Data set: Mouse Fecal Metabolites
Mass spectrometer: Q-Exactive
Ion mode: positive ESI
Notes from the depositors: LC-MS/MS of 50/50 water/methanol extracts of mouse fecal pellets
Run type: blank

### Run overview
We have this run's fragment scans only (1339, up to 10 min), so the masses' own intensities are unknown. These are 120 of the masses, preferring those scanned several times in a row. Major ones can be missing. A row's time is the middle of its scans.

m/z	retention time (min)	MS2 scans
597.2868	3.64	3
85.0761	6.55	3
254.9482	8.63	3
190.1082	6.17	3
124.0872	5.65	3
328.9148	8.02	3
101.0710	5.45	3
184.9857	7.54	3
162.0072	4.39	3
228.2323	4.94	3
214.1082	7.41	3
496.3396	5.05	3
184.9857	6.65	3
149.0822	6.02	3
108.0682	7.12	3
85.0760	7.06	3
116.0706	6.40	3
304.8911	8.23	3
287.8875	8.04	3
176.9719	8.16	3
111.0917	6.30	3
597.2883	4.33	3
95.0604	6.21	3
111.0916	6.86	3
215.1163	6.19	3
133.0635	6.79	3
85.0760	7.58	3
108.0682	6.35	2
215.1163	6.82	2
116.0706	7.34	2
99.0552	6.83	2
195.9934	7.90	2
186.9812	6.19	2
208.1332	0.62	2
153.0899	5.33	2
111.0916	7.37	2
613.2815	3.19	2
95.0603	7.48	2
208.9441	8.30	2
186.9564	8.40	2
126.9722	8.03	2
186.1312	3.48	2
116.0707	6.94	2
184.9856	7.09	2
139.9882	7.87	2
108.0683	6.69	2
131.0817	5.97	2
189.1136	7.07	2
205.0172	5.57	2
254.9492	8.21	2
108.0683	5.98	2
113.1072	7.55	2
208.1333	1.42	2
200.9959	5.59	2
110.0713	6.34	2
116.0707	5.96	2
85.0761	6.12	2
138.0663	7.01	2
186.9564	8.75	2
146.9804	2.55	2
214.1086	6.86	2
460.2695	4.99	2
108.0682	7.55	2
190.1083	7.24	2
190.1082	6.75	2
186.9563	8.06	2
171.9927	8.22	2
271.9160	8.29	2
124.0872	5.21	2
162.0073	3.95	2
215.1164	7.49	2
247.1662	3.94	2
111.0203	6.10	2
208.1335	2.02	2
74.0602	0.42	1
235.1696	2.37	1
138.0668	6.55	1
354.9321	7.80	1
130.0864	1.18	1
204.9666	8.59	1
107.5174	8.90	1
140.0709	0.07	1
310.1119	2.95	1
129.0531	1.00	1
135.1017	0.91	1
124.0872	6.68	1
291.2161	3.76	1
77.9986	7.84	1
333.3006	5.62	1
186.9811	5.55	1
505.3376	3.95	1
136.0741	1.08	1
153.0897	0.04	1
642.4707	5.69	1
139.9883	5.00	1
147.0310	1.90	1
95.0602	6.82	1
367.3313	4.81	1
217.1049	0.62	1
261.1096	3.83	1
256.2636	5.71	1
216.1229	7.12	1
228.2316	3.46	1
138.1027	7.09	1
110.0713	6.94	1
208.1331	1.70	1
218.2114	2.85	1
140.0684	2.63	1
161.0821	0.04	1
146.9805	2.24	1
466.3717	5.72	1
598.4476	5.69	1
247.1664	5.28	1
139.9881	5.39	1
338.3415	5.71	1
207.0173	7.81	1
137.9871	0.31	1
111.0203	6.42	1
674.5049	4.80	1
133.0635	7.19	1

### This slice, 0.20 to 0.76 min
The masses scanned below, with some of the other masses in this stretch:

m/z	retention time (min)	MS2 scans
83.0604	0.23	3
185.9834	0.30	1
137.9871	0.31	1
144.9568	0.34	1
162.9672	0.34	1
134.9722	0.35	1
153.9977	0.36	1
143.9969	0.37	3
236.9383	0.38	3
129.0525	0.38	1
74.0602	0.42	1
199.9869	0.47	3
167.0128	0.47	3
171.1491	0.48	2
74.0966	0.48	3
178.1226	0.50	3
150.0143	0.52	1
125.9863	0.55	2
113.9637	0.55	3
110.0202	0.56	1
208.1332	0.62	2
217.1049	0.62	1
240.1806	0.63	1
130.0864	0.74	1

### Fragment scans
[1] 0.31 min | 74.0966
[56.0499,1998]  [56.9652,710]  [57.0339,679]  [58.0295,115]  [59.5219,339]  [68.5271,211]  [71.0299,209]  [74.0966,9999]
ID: Tentative composition C4H12N+.

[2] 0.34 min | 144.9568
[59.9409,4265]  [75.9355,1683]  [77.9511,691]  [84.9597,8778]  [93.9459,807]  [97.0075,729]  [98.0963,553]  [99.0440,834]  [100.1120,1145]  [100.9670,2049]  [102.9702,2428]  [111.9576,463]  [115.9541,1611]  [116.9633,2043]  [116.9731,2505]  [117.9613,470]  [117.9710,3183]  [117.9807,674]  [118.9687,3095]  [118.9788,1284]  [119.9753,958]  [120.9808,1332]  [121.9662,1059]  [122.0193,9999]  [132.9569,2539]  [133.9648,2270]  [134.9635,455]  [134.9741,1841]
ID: Reads as inorganic or metal-containing ion. Estimated probability 0.80.

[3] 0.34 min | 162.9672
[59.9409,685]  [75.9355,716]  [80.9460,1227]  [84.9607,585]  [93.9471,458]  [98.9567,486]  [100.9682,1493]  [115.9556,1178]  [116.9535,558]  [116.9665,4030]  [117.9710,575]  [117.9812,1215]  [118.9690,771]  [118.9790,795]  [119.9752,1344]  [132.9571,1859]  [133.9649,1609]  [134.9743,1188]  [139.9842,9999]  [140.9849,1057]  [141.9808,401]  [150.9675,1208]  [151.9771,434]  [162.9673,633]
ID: Reads as inorganic or metal-containing ion. Estimated probability 0.80.

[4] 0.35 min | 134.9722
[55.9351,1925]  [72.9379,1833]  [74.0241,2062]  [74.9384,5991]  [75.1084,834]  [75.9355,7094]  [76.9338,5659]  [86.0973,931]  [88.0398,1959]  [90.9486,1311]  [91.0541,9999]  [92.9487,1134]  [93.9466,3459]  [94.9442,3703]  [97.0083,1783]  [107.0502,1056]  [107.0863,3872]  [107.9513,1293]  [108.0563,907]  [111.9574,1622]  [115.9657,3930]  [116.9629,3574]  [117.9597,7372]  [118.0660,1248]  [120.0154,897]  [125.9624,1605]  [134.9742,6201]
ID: Reads as inorganic or metal-containing ion. This scan alone may not settle the call. Estimated probability 0.78.

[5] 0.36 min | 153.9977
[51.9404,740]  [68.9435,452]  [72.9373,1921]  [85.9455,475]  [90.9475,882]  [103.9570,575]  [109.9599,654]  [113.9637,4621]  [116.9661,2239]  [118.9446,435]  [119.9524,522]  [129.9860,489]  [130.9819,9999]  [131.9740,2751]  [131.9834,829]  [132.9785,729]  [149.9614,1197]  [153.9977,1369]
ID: Reads as inorganic or metal-containing ion. Estimated probability 0.80.

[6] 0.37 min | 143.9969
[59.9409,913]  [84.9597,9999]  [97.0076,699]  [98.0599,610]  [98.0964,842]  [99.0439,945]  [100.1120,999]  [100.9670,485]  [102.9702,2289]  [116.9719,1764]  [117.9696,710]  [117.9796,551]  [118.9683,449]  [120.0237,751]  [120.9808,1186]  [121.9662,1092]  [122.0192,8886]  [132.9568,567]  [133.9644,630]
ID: Reads as inorganic or metal-containing ion. This scan alone may not settle the call. Estimated probability 0.78.

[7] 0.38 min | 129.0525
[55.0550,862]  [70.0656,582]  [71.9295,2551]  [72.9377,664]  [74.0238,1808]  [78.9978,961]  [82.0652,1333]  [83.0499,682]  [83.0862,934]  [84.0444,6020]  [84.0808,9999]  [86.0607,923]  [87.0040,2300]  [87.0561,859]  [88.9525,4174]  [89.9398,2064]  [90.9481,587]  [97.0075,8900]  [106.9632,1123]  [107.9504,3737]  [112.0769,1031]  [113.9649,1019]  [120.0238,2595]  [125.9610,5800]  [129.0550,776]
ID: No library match. Formula: undetermined. Small ions: 87.0561 C3H7N2O+, 84.0444 C4H6NO+, 74.0238 C2H4NO2+. Often a marker: 84.0444 (glutamate or glutamine fragment); isomers are possible.

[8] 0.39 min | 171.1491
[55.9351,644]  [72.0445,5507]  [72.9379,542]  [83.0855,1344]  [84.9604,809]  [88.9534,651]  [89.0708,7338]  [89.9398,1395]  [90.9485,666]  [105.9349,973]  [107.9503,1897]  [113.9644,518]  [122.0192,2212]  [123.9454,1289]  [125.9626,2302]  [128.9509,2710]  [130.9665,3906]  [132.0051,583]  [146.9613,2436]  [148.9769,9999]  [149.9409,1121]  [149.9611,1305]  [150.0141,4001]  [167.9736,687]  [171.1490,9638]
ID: Tentative composition C9H19N2O+. Much of the strong signal is not assigned to this ion.

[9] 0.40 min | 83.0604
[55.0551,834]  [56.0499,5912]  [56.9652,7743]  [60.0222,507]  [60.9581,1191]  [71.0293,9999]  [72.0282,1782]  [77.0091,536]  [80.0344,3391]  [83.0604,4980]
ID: Tentative composition C4H7N2+. Another ion of the same compound would help confirm this. Much of the strong signal is not assigned to this ion.

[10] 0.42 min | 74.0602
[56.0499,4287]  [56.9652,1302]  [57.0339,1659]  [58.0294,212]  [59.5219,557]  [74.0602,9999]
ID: Ion C3H8NO+, likely [M+H]+ of C3H7NO; structure open. Estimated probability 0.99.
Assigned peaks:
- 56.0499 C3H6N+
- 57.0339 C3H5O+
- 58.0294 C2H4NO+
- 74.0602 precursor
Possible structures for C3H7NO [M+H]+ (probability):
- Aminoacetone, CC(=O)CN (0.27)
- Propanamide, CCC(N)=O (0.04)
- 3-Aminopropanal, NCCC=O (0.03)
- other (0.66)

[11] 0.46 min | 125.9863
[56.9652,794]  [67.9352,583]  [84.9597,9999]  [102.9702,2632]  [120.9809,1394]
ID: Likely calcium adduct ion: CaC3H4NO2+. Estimated probability 0.65.

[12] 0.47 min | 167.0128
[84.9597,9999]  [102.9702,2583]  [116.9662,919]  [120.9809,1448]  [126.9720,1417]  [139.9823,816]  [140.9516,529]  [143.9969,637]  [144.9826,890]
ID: Reads as inorganic or metal-containing ion. Estimated probability 0.80.

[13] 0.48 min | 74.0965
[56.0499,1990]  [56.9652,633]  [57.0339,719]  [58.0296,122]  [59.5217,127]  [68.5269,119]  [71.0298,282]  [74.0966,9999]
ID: Tentative composition C4H12N+.

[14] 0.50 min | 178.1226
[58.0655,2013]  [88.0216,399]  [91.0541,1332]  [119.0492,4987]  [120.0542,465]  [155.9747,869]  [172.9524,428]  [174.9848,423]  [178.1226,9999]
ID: Composition C11H16NO+; not identified further. This scan alone may not settle the call. Estimated probability 0.97.
Assigned peaks:
- 58.0655 C3H8N+
- 91.0541 C7H7+
- 119.0492 C8H7O+
- 178.1226 precursor
Possible structures for C11H16NO [M]+ (probability):
- (2-formylphenyl)methyl-trimethylazanium, C[N+](C)(C)Cc1ccccc1C=O (0.25)
- (3-formylphenyl)methyl-trimethylazanium, C[N+](C)(C)Cc1cccc(C=O)c1 (0.20)
- trimethyl(phenacyl)azanium, C[N+](C)(C)CC(=O)c1ccccc1 (0.09)
- other (0.46)

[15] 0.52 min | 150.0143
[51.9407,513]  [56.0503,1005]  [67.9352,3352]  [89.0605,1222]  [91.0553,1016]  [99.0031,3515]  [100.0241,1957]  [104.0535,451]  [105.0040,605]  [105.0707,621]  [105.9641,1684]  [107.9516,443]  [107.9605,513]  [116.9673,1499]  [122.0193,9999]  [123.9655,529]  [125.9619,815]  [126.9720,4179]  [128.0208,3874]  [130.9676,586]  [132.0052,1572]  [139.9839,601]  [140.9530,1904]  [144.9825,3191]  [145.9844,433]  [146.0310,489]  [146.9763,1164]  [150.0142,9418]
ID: Reads as inorganic or metal-containing ion. This scan alone may not settle the call. Estimated probability 0.78.

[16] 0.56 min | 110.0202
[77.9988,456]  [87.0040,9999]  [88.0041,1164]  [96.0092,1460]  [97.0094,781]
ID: Reads as inorganic or metal-containing ion. This scan alone may not settle the call. Estimated probability 0.89.

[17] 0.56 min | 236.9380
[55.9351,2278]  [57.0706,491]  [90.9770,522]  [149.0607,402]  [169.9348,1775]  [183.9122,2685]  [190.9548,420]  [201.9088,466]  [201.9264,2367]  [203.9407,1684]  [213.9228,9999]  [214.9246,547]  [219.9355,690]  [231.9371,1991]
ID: Reads as inorganic or metal-containing ion. Estimated probability 0.80.

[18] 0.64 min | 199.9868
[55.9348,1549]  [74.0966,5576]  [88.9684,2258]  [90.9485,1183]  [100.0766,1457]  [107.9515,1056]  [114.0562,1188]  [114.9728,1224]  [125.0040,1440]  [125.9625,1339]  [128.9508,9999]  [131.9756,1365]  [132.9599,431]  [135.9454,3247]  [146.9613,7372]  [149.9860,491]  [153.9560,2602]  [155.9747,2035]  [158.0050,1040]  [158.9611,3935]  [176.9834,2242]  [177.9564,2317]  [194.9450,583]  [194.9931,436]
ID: Reads as inorganic or metal-containing ion. Estimated probability 0.80.

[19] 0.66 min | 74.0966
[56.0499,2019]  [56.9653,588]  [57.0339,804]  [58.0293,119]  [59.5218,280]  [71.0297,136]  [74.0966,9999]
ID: Tentative composition C4H12N+.

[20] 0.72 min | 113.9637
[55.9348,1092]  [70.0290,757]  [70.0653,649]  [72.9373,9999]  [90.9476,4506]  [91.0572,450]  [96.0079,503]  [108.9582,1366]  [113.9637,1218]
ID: Likely iron adduct ion: FeC2H4NO+. Estimated probability 0.97.

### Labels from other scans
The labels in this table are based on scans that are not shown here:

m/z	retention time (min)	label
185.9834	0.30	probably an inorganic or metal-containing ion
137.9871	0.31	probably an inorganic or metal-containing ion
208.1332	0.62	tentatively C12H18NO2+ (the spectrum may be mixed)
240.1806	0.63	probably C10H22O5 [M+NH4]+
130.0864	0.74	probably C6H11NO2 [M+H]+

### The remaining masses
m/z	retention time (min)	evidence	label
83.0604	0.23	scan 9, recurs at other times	tentatively C4H7N2+ (the spectrum may be mixed) (perhaps background, or a peak's tail)
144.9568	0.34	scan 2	probably an inorganic or metal-containing ion
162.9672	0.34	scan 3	probably an inorganic or metal-containing ion
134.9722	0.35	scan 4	probably an inorganic or metal-containing ion
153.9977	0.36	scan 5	probably an inorganic or metal-containing ion
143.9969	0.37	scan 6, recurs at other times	probably an inorganic or metal-containing ion (perhaps background, or a peak's tail)
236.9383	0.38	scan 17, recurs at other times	probably an inorganic or metal-containing ion (perhaps background, or a peak's tail)
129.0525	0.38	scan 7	unknown
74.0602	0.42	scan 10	probably C3H7NO [M+H]+
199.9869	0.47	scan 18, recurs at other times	probably an inorganic or metal-containing ion (perhaps background, or a peak's tail)
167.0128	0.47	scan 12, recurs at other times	probably an inorganic or metal-containing ion (perhaps background, or a peak's tail)
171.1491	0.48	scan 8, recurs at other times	tentatively C9H19N2O+ (the spectrum may be mixed) (perhaps background, or a peak's tail)
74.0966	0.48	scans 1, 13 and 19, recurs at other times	tentatively C4H12N+ (perhaps background, or a peak's tail)
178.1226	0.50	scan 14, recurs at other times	probably C11H16NO+ (perhaps background, or a peak's tail)
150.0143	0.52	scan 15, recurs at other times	probably an inorganic or metal-containing ion (perhaps background, or a peak's tail)
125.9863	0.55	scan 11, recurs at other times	probably a calcium adduct ion (perhaps background, or a peak's tail)
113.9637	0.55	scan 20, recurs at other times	probably an iron adduct ion (perhaps background, or a peak's tail)
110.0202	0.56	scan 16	probably an inorganic or metal-containing ion
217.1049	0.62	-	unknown